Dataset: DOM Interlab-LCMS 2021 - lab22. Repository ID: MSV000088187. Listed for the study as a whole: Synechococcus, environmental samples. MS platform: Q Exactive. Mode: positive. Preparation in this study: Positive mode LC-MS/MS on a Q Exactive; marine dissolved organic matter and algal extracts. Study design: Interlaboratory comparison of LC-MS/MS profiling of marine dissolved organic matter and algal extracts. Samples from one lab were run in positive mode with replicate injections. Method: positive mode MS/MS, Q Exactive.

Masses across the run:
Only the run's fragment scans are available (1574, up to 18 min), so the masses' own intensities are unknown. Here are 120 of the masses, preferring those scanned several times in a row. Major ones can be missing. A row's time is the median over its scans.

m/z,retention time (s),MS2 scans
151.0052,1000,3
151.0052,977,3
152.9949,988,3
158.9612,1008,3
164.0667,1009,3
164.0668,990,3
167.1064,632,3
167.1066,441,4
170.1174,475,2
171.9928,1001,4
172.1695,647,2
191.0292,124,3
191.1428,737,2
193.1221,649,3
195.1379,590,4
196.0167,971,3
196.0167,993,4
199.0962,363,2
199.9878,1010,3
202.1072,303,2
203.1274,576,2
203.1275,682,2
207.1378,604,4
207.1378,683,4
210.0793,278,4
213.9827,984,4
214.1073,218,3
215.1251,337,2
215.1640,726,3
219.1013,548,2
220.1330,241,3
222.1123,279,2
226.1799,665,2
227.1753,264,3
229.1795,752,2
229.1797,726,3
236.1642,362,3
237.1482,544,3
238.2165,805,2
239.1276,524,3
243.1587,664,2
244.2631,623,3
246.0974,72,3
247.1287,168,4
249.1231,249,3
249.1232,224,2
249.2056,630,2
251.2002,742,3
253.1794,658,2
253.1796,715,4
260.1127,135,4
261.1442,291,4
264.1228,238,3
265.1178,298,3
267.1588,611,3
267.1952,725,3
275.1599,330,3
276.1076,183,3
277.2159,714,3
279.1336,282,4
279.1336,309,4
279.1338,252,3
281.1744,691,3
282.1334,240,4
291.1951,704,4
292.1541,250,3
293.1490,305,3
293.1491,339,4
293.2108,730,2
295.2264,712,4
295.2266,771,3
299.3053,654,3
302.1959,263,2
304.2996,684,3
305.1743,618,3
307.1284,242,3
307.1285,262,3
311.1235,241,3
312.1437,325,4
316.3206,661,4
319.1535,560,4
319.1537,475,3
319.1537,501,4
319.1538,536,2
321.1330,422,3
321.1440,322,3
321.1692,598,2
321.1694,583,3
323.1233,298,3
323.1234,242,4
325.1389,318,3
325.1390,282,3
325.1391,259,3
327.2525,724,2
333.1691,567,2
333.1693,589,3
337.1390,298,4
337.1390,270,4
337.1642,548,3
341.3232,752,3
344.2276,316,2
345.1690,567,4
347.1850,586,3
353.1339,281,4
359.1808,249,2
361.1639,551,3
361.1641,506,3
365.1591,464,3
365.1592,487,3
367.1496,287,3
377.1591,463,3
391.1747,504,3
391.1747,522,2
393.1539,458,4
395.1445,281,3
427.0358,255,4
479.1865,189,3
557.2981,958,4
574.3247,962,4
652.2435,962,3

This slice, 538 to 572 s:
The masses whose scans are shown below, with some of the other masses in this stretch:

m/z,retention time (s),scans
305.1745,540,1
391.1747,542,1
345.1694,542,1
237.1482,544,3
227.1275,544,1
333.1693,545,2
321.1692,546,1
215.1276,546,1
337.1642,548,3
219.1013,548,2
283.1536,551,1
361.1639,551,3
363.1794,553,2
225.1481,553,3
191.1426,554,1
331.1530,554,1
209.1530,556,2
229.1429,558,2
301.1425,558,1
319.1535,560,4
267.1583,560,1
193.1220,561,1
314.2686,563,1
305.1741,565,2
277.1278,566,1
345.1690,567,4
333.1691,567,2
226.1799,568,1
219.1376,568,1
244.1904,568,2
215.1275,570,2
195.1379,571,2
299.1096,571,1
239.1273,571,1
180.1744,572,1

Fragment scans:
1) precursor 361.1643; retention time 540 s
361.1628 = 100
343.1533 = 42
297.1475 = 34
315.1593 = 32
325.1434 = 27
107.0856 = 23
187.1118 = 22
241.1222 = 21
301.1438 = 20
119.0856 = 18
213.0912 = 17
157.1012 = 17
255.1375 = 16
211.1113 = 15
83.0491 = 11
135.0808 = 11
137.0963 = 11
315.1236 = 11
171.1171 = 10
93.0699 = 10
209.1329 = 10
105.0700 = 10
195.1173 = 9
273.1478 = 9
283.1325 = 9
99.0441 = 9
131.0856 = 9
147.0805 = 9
The ion is C20H25O6+.
Peak formulas, by exact mass:
  83.0491 C5H7O+
  93.0699 C7H9+
  99.0441 C5H7O2+
  105.0700 C8H9+
  107.0856 C8H11+
  119.0856 C9H11+
  131.0856 C10H11+
  135.0808 C9H11O+
  137.0963 C9H13O+
  147.0805 C10H11O+
  157.1012 C12H13+
  171.1171 C13H15+
  187.1118 C13H15O+
  195.1173 C15H15+
  209.1329 C16H17+
  211.1113 C15H15O+
  213.0912 C14H13O2+
  241.1222 C16H17O2+
  255.1375 C17H19O2+
  273.1478 C17H21O3+ (C3H4O3 lost)
  283.1325 C18H19O3+ (C2H6O3 lost)
  297.1475 C19H21O3+ (CH2O2 + H2O lost)
  301.1438 C18H21O4+ (C2H4O2 lost)
  315.1593 C19H23O4+ (CH2O2 lost)
  325.1434 C20H21O4+ (2 H2O lost)
  343.1533 C20H23O5+ (H2O lost)
  361.1628 precursor

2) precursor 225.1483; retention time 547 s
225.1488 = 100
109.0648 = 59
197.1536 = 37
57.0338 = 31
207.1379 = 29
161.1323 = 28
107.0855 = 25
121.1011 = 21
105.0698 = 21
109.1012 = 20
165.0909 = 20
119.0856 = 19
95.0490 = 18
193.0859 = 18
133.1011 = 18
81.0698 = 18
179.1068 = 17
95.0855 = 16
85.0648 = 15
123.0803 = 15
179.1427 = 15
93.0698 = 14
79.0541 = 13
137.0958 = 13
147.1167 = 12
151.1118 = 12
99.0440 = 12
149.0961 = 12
Ion C13H21O3+, likely [M+H]+ of C13H20O3; structure open.
Peak formulas, by exact mass:
  57.0338 C3H5O+
  79.0541 C6H7+
  81.0698 C6H9+
  85.0648 C5H9O+
  93.0698 C7H9+
  95.0490 C6H7O+
  95.0855 C7H11+
  99.0440 C5H7O2+
  105.0698 C8H9+
  107.0855 C8H11+
  109.0648 C7H9O+
  109.1012 C8H13+
  119.0856 C9H11+
  121.1011 C9H13+
  123.0803 C8H11O+
  133.1011 C10H13+ (C3H8O3 lost)
  137.0958 C9H13O+ (C4H8O2 lost)
  147.1167 C11H15+ (C2H6O3 lost)
  149.0961 C10H13O+ (C3H8O2 lost)
  151.1118 C10H15O+ (C3H6O2 lost)
  161.1323 C12H17+ (CH2O2 + H2O lost)
  165.0909 C10H13O2+ (C3H8O lost)
  179.1068 C11H15O2+ (C2H6O lost)
  179.1427 C12H19O+ (CH2O2 lost)
  197.1536 C12H21O2+ (CO lost)
  207.1379 C13H19O2+ (H2O lost)
  225.1488 precursor

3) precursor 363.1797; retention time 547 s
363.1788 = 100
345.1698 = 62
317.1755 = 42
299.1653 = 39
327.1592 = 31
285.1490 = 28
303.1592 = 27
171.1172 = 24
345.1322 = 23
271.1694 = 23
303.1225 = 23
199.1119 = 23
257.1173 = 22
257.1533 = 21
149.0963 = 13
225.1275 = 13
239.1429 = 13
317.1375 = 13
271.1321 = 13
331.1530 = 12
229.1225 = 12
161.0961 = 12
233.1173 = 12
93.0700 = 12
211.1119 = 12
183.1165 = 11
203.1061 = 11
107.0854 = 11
Ion C20H27O6+, likely [M+H]+ of C20H26O6; structure open.
Peak formulas, by exact mass:
  93.0700 C7H9+
  107.0854 C8H11+
  149.0963 C10H13O+
  161.0961 C11H13O+
  171.1172 C13H15+
  183.1165 C14H15+
  199.1119 C14H15O+
  203.1061 C13H15O2+
  211.1119 C15H15O+
  225.1275 C16H17O+
  229.1225 C15H17O2+
  233.1173 C14H17O3+
  239.1429 C17H19O+
  257.1173 C16H17O3+
  257.1533 C17H21O2+
  271.1321 C17H19O3+ (C3H8O3 lost)
  271.1694 C18H23O2+ (C2H4O4 lost)
  285.1490 C18H21O3+ (C2H6O3 lost)
  303.1225 C17H19O5+ (C3H8O lost)
  303.1592 C18H23O4+ (C2H4O2 lost)
  317.1375 C18H21O5+ (C2H6O lost)
  317.1755 C19H25O4+ (CH2O2 lost)
  327.1592 C20H23O4+ (2 H2O lost)
  331.1530 C19H23O5+ (CH4O lost)
  345.1698 C20H25O5+ (H2O lost)
  363.1788 precursor

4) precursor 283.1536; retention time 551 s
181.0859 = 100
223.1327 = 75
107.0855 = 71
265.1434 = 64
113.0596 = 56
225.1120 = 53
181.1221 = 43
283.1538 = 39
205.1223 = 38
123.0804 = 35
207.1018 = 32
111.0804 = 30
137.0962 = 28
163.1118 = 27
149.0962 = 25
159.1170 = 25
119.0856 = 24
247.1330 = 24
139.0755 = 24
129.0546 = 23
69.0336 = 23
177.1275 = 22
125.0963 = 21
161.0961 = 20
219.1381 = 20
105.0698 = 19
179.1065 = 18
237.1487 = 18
The ion is C15H23O5+.
Peak formulas, by exact mass:
  69.0336 C4H5O+
  105.0698 C8H9+
  107.0855 C8H11+
  111.0804 C7H11O+
  113.0596 C6H9O2+
  119.0856 C9H11+
  123.0804 C8H11O+
  125.0963 C8H13O+
  129.0546 C6H9O3+
  137.0962 C9H13O+
  139.0755 C8H11O2+
  149.0962 C10H13O+
  159.1170 C12H15+
  161.0961 C11H13O+
  163.1118 C11H15O+
  177.1275 C12H17O+
  179.1065 C11H15O2+
  181.0859 C10H13O3+
  181.1221 C11H17O2+
  205.1223 C13H17O2+ (C2H6O3 lost)
  207.1018 C12H15O3+ (C3H8O2 lost)
  219.1381 C14H19O2+ (CH2O2 + H2O lost)
  223.1327 C13H19O3+ (C2H4O2 lost)
  225.1120 C12H17O4+ (C3H6O lost)
  237.1487 C14H21O3+ (CH2O2 lost)
  247.1330 C15H19O3+ (2 H2O lost)
  265.1434 C15H21O4+ (H2O lost)
  283.1538 precursor

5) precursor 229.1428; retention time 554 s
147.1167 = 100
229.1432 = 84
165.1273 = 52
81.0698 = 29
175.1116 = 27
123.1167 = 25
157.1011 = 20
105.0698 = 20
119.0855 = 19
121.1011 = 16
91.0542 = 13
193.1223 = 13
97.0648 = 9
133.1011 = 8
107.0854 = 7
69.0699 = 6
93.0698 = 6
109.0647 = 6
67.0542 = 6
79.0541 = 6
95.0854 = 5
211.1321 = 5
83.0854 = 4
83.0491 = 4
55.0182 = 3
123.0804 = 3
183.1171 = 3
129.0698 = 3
[M+H]+ of FA 12:2;O2, C12H20O4; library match, given at the level the spectrum supports. Only the carbons, unsaturation and extra oxygens of the chain are known.
Peak formulas, by exact mass:
  55.0182 C3H3O+
  67.0542 C5H7+
  69.0699 C5H9+
  79.0541 C6H7+
  81.0698 C6H9+
  83.0491 C5H7O+
  83.0854 C6H11+
  91.0542 C7H7+
  93.0698 C7H9+
  95.0854 C7H11+
  97.0648 C6H9O+
  105.0698 C8H9+
  107.0854 C8H11+
  109.0647 C7H9O+
  119.0855 C9H11+
  121.1011 C9H13+
  123.0804 C8H11O+
  123.1167 C9H15+
  129.0698 C10H9+
  133.1011 C10H13+
  147.1167 C11H15+
  157.1011 C12H13+
  165.1273 C11H17O+ (CH2O2 + H2O lost)
  175.1116 C12H15O+ (3 H2O lost)
  193.1223 C12H17O2+ (2 H2O lost)
  229.1432 precursor

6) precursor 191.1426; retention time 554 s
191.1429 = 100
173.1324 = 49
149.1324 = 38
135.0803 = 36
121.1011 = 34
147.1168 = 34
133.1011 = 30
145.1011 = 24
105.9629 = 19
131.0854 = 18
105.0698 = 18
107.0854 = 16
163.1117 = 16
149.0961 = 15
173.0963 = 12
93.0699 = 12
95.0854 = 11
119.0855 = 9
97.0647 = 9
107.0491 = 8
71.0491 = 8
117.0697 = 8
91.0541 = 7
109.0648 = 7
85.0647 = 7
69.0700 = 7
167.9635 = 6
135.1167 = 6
The ion is C13H19O+.
Peak formulas, by exact mass:
  69.0700 C5H9+
  71.0491 C4H7O+
  85.0647 C5H9O+
  91.0541 C7H7+
  93.0699 C7H9+ (C6H10O lost)
  95.0854 C7H11+ (C6H8O lost)
  97.0647 C6H9O+ (C7H10 lost)
  105.0698 C8H9+ (C5H10O lost)
  107.0491 C7H7O+ (C6H12 lost)
  107.0854 C8H11+ (C5H8O lost)
  109.0648 C7H9O+ (C6H10 lost)
  117.0697 C9H9+ (C4H10O lost)
  119.0855 C9H11+ (C4H8O lost)
  121.1011 C9H13+ (C4H6O lost)
  131.0854 C10H11+ (C3H8O lost)
  133.1011 C10H13+ (C3H6O lost)
  135.0803 C9H11O+ (C4H8 lost)
  135.1167 C10H15+ (C3H4O lost)
  145.1011 C11H13+ (C2H6O lost)
  147.1168 C11H15+ (C2H4O lost)
  149.0961 C10H13O+ (C3H6 lost)
  149.1324 C11H17+ (C2H2O lost)
  163.1117 C11H15O+ (C2H4 lost)
  173.1324 C13H17+ (H2O lost)
  191.1429 precursor
Possible structures (probability):
  4-(2,6,6-trimethylcyclohex-2-en-1-ylidene)but-3-en-2-one, CC(=O)C=C=C1C(C)=CCCC1(C)C as [M+H]+: 0.13
  hydroxy-beta-ionone, CC(=O)C=CC1=C(C)CC(O)CC1(C)C as [M+H-H2O]+: 0.06
  none of these: 0.81

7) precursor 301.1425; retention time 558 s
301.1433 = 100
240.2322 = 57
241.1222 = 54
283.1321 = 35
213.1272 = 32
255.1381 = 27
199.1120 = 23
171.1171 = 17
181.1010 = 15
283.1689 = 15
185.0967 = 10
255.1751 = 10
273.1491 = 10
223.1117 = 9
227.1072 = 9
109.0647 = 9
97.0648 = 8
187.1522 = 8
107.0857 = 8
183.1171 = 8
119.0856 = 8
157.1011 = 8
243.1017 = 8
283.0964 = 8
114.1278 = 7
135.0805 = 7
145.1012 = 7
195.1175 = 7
Best ion formula, uncertain: C18H21O4+. A better scan would help confirm this.
Peak formulas, by exact mass:
  97.0648 C6H9O+
  107.0857 C8H11+
  109.0647 C7H9O+
  119.0856 C9H11+
  135.0805 C9H11O+
  145.1012 C11H13+
  157.1011 C12H13+
  171.1171 C13H15+
  181.1010 C14H13+
  183.1171 C14H15+
  185.0967 C13H13O+
  195.1175 C15H15+
  199.1120 C14H15O+
  213.1272 C15H17O+ (C3H4O3 lost)
  223.1117 C16H15O+ (C2H6O3 lost)
  227.1072 C15H15O2+ (C3H6O2 lost)
  241.1222 C16H17O2+ (C2H4O2 lost)
  243.1017 C15H15O3+ (C3H6O lost)
  255.1381 C17H19O2+ (CH2O2 lost)
  273.1491 C17H21O3+ (CO lost)
  283.1321 C18H19O3+ (H2O lost)
  301.1433 precursor

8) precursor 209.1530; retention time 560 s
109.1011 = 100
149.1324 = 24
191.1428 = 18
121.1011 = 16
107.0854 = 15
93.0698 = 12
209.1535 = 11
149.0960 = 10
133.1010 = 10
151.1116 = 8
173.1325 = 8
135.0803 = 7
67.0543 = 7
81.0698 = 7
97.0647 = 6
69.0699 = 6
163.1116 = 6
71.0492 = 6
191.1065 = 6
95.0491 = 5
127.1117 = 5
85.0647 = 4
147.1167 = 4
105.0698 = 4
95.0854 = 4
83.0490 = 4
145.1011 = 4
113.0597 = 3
The ion is C13H21O2+.
Peak formulas, by exact mass:
  67.0543 C5H7+
  69.0699 C5H9+
  71.0492 C4H7O+
  81.0698 C6H9+
  85.0647 C5H9O+
  93.0698 C7H9+
  95.0491 C6H7O+
  97.0647 C6H9O+
  107.0854 C8H11+
  109.1011 C8H13+
  121.1011 C9H13+ (C4H8O2 lost)
  127.1117 C8H15O+ (C5H6O lost)
  133.1010 C10H13+ (C3H8O2 lost)
  135.0803 C9H11O+ (C4H10O lost)
  147.1167 C11H15+ (C2H6O2 lost)
  149.0960 C10H13O+ (C3H8O lost)
  149.1324 C11H17+ (C2H4O2 lost)
  151.1116 C10H15O+ (C3H6O lost)
  163.1116 C11H15O+ (C2H6O lost)
  173.1325 C13H17+ (2 H2O lost)
  191.1428 C13H19O+ (H2O lost)
  209.1535 precursor

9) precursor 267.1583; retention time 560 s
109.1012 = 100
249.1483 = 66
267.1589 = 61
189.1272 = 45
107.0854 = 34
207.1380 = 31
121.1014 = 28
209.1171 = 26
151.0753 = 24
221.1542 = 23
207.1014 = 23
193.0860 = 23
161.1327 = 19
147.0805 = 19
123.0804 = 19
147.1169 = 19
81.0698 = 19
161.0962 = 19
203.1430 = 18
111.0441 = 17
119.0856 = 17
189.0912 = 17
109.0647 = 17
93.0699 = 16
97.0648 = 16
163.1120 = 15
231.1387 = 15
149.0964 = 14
The ion is C15H23O4+.
Peak formulas, by exact mass:
  81.0698 C6H9+
  93.0699 C7H9+
  97.0648 C6H9O+
  107.0854 C8H11+
  109.0647 C7H9O+
  109.1012 C8H13+
  111.0441 C6H7O2+
  119.0856 C9H11+
  121.1014 C9H13+
  123.0804 C8H11O+
  147.0805 C10H11O+
  147.1169 C11H15+
  149.0964 C10H13O+
  151.0753 C9H11O2+
  161.0962 C11H13O+
  161.1327 C12H17+
  163.1120 C11H15O+
  189.0912 C12H13O2+
  189.1272 C13H17O+ (C2H6O3 lost)
  193.0860 C11H13O3+ (C4H10O lost)
  203.1430 C14H19O+ (CH2O2 + H2O lost)
  207.1014 C12H15O3+ (C3H8O lost)
  207.1380 C13H19O2+ (C2H4O2 lost)
  209.1171 C12H17O3+ (C3H6O lost)
  221.1542 C14H21O2+ (CH2O2 lost)
  231.1387 C15H19O2+ (2 H2O lost)
  249.1483 C15H21O3+ (H2O lost)
  267.1589 precursor

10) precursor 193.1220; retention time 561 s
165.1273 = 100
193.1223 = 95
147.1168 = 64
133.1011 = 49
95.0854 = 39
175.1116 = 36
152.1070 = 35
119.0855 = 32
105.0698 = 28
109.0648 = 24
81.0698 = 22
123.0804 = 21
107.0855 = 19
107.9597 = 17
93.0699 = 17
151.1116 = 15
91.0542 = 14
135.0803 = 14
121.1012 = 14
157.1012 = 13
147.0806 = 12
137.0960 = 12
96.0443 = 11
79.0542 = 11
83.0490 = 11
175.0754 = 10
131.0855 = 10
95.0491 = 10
Elutes with scan 5, and together they fit one molecule, C12H20O4, as [M+H]+ there and [M+H-2H2O]+ here. So this ion is probably C12H17O2+.
Peak formulas, by exact mass:
  79.0542 C6H7+
  81.0698 C6H9+
  83.0490 C5H7O+
  91.0542 C7H7+
  93.0699 C7H9+
  95.0491 C6H7O+ (C6H10O lost)
  95.0854 C7H11+ (C5H6O2 lost)
  105.0698 C8H9+ (C4H8O2 lost)
  107.0855 C8H11+ (C4H6O2 lost)
  109.0648 C7H9O+ (C5H8O lost)
  119.0855 C9H11+ (C3H6O2 lost)
  121.1012 C9H13+ (C3H4O2 lost)
  123.0804 C8H11O+ (C4H6O lost)
  131.0855 C10H11+ (C2H6O2 lost)
  133.1011 C10H13+ (C2H4O2 lost)
  135.0803 C9H11O+ (C3H6O lost)
  137.0960 C9H13O+ (C3H4O lost)
  147.0806 C10H11O+ (C2H6O lost)
  147.1168 C11H15+ (CH2O2 lost)
  151.1116 C10H15O+ (C2H2O lost)
  157.1012 C12H13+ (2 H2O lost)
  165.1273 C11H17O+ (CO lost)
  175.1116 C12H15O+ (H2O lost)
  193.1223 precursor

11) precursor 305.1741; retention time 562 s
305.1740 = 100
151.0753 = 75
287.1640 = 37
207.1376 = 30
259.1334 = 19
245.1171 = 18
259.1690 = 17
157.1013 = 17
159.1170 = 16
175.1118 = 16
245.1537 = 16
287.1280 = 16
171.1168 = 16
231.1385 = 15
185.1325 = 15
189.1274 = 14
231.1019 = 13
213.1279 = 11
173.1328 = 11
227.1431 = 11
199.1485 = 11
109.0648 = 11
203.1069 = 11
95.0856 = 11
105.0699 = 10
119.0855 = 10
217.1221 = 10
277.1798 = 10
The ion is C18H25O4+.
Peak formulas, by exact mass:
  95.0856 C7H11+
  105.0699 C8H9+
  109.0648 C7H9O+
  119.0855 C9H11+
  151.0753 C9H11O2+
  157.1013 C12H13+
  159.1170 C12H15+
  171.1168 C13H15+
  173.1328 C13H17+
  175.1118 C12H15O+
  185.1325 C14H17+
  189.1274 C13H17O+
  199.1485 C15H19+
  203.1069 C13H15O2+
  207.1376 C13H19O2+ (C5H6O2 lost)
  213.1279 C15H17O+ (C3H8O3 lost)
  217.1221 C14H17O2+ (C4H8O2 lost)
  227.1431 C16H19O+ (C2H6O3 lost)
  231.1019 C14H15O3+ (C4H10O lost)
  231.1385 C15H19O2+ (C3H6O2 lost)
  245.1171 C15H17O3+ (C3H8O lost)
  245.1537 C16H21O2+ (C2H4O2 lost)
  259.1334 C16H19O3+ (C2H6O lost)
  259.1690 C17H23O2+ (CH2O2 lost)
  277.1798 C17H25O3+ (CO lost)
  287.1640 C18H23O3+ (H2O lost)
  305.1740 precursor

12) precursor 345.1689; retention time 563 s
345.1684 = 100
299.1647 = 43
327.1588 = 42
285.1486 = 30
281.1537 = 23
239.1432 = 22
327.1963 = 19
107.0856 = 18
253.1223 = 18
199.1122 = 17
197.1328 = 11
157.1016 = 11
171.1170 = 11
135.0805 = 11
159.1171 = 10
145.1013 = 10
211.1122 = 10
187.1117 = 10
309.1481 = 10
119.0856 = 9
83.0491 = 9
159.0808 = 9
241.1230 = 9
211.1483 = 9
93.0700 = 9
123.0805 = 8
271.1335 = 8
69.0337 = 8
The ion is C20H25O5+.
Peak formulas, by exact mass:
  69.0337 C4H5O+
  83.0491 C5H7O+
  93.0700 C7H9+
  107.0856 C8H11+
  119.0856 C9H11+
  123.0805 C8H11O+
  135.0805 C9H11O+
  145.1013 C11H13+
  157.1016 C12H13+
  159.0808 C11H11O+
  159.1171 C12H15+
  171.1170 C13H15+
  187.1117 C13H15O+
  197.1328 C15H17+
  199.1122 C14H15O+
  211.1122 C15H15O+
  211.1483 C16H19+
  239.1432 C17H19O+
  241.1230 C16H17O2+
  253.1223 C17H17O2+ (C3H8O3 lost)
  271.1335 C17H19O3+ (C3H6O2 lost)
  281.1537 C19H21O2+ (CH2O2 + H2O lost)
  285.1486 C18H21O3+ (C2H4O2 lost)
  299.1647 C19H23O3+ (CH2O2 lost)
  309.1481 C20H21O3+ (2 H2O lost)
  327.1588 C20H23O4+ (H2O lost)
  345.1684 precursor

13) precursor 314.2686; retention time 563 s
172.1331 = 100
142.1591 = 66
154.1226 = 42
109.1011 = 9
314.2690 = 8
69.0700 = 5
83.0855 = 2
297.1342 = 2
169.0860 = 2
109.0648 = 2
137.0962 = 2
The ion is C18H36NO3+.
Peak formulas, by exact mass:
  69.0700 C5H9+
  109.1011 C8H13+
  142.1591 C9H20N+
  154.1226 C9H16NO+
  172.1331 C9H18NO2+
  314.2690 precursor

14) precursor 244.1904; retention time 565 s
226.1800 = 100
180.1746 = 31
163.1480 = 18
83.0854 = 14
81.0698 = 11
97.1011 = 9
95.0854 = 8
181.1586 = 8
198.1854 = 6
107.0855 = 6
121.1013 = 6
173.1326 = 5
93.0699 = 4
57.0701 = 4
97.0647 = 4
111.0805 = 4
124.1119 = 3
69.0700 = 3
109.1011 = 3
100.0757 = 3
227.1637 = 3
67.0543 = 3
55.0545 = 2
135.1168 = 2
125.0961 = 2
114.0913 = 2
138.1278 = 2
Ion C13H26NO3+, likely [M+H]+ of C13H25NO3; structure open. Likely class: Fatty Acyls.
Peak formulas, by exact mass:
  81.0698 C6H9+
  83.0854 C6H11+
  93.0699 C7H9+
  95.0854 C7H11+
  97.1011 C7H13+
  107.0855 C8H11+
  121.1013 C9H13+
  163.1480 C12H19+
  173.1326 C13H17+
  180.1746 C12H22N+ (CH2O2 + H2O lost)
  181.1586 C12H21O+ (CH5NO2 lost)
  198.1854 C12H24NO+ (CH2O2 lost)
  226.1800 C13H24NO2+ (H2O lost)
Possible structures for C13H25NO3 [M+H]+ (probability):
  13-amino-13-oxotridecanoic acid, NC(=O)CCCCCCCCCCCC(=O)O (in silico): 0.21
  none of these: 0.79

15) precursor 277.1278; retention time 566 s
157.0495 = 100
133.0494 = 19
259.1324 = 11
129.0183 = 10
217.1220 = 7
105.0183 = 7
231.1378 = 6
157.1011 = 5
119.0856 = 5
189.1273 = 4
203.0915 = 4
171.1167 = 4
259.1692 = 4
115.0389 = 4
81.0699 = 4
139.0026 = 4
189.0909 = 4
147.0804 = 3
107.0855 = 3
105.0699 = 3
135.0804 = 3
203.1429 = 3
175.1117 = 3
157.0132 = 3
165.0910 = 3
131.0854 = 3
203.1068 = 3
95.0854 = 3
[M+H]+ of C12H20O7; best candidate, uncertain: Triethyl citrate, CCOC(=O)CC(O)(CC(=O)OCC)C(=O)OCC.
Peak formulas, by exact mass:
  105.0183 C3H5O4+
  119.0856 C9H11+
  129.0183 C5H5O4+
  133.0494 C5H9O4+
  157.0495 C7H9O4+
  203.0915 C9H15O5+ (C3H6O2 lost)
Possible structures for C12H20O7 [M+H]+ (probability):
  Triethyl citrate, CCOC(=O)CC(O)(CC(=O)OCC)C(=O)OCC: 0.61
  none of these: 0.39

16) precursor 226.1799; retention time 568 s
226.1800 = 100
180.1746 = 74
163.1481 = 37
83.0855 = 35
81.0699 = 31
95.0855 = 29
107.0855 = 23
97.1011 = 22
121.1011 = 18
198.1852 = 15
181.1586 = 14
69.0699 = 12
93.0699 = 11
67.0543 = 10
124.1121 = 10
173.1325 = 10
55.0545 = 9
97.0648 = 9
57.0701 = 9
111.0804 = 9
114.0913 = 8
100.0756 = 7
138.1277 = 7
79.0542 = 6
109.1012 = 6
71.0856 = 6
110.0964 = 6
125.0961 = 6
Comes out with scan 14, and the two masses fit one molecule, C13H25NO3, as [M+H]+ there and [M+H-H2O]+ here. The ion is then C13H24NO2+.
Peak formulas, by exact mass:
  55.0545 C4H7+
  57.0701 C4H9+
  67.0543 C5H7+
  69.0699 C5H9+
  71.0856 C5H11+
  79.0542 C6H7+
  81.0699 C6H9+
  83.0855 C6H11+
  93.0699 C7H9+
  95.0855 C7H11+
  97.0648 C6H9O+
  97.1011 C7H13+
  100.0756 C5H10NO+
  107.0855 C8H11+
  109.1012 C8H13+
  110.0964 C7H12N+
  111.0804 C7H11O+
  114.0913 C6H12NO+
  121.1011 C9H13+
  124.1121 C8H14N+
  125.0961 C8H13O+
  138.1277 C9H16N+ (C4H8O2 lost)
  163.1481 C12H19+ (CH5NO2 lost)
  180.1746 C12H22N+ (CH2O2 lost)
  181.1586 C12H21O+ (CH3NO lost)
  226.1800 precursor

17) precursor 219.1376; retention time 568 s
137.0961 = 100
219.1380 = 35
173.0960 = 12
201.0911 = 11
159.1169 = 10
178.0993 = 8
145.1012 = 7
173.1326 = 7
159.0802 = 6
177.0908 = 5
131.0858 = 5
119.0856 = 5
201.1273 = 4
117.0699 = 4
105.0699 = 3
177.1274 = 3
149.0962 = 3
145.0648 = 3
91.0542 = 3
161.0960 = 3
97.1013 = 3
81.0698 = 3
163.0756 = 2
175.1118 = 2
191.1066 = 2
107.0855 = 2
The ion is C14H19O2+.
Peak formulas, by exact mass:
  119.0856 C9H11+
  131.0858 C10H11+ (C4H8O2 lost)
  137.0961 C9H13O+ (C5H6O lost)
  145.1012 C11H13+ (C3H6O2 lost)
  159.0802 C11H11O+ (C3H8O lost)
  159.1169 C12H15+ (C2H4O2 lost)
  173.0960 C12H13O+ (C2H6O lost)
  173.1326 C13H17+ (CH2O2 lost)
  177.0908 C11H13O2+ (C3H6 lost)
  201.1273 C14H17O+ (H2O lost)
  219.1380 precursor

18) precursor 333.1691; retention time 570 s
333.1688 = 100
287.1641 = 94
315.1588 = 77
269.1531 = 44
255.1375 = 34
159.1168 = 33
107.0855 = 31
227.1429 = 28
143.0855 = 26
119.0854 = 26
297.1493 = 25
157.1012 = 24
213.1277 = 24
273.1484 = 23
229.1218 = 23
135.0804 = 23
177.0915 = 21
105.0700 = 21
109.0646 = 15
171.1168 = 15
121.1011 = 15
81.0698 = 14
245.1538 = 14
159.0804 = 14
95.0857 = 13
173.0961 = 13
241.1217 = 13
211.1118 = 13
The ion is C19H25O5+.
Peak formulas, by exact mass:
  81.0698 C6H9+
  95.0857 C7H11+
  105.0700 C8H9+
  107.0855 C8H11+
  109.0646 C7H9O+
  119.0854 C9H11+
  121.1011 C9H13+
  135.0804 C9H11O+
  143.0855 C11H11+
  157.1012 C12H13+
  159.0804 C11H11O+
  159.1168 C12H15+
  171.1168 C13H15+
  173.0961 C12H13O+
  177.0915 C11H13O2+
  211.1118 C15H15O+
  213.1277 C15H17O+
  227.1429 C16H19O+
  229.1218 C15H17O2+
  241.1217 C16H17O2+ (C3H8O3 lost)
  245.1538 C16H21O2+ (C3H4O3 lost)
  255.1375 C17H19O2+ (C2H6O3 lost)
  269.1531 C18H21O2+ (CH2O2 + H2O lost)
  273.1484 C17H21O3+ (C2H4O2 lost)
  287.1641 C18H23O3+ (CH2O2 lost)
  297.1493 C19H21O3+ (2 H2O lost)
  315.1588 C19H23O4+ (H2O lost)
  333.1688 precursor

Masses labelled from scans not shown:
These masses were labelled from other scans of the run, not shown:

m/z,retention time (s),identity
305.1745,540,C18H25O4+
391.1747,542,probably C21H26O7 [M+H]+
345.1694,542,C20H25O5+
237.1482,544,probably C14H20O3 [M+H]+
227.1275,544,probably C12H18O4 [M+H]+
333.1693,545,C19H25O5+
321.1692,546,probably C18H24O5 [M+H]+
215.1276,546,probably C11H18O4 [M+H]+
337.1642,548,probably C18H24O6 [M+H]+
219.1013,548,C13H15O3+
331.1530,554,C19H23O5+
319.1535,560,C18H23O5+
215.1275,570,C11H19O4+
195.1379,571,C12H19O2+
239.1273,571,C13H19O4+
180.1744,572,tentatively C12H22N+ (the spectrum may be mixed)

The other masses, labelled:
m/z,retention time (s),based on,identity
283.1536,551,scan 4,C15H23O5+
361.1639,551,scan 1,C20H25O6+
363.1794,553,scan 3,probably C20H26O6 [M+H]+
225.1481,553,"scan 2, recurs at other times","probably C13H20O3 [M+H]+ (perhaps background, or a peak's tail)"
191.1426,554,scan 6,C13H19O+
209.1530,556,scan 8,C13H21O2+
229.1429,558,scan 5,"putatively FA 12:2;O2, C12H20O4 [M+H]+"
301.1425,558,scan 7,tentatively C18H21O4+
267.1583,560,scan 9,C15H23O4+
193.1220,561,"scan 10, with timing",probably [M+H-2H2O]+ of the molecule that gives 229.1429 (putatively FA 12:2;O2)
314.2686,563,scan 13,C18H36NO3+
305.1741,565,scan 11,C18H25O4+
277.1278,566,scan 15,"tentatively Triethyl citrate, C12H20O7 [M+H]+, usually a lab contaminant"
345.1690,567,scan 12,C20H25O5+
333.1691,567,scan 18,C19H25O5+
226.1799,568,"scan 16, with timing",probably [M+H-H2O]+ of the molecule that gives 244.1904 (C13H25NO3)
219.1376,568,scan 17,C14H19O2+
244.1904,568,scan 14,probably C13H25NO3 [M+H]+
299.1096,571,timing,"probably [M+Na]+ of the molecule that gives 277.1278 (tentatively Triethyl citrate), usually a lab contaminant"

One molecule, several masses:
- At 558 s, 2 masses probably come from one molecule, putatively FA 12:2;O2 (C12H20O4): 229.1429 [M+H]+ and 193.1220 [M+H-2H2O]+.
- At 566 s, 2 masses probably come from one molecule, tentatively Triethyl citrate (C12H20O7), usually a lab contaminant: 277.1278 [M+H]+ and 299.1096 [M+Na]+.
- At 568 s, 2 masses probably come from one molecule, C13H25NO3: 244.1904 [M+H]+ and 226.1799 [M+H-H2O]+.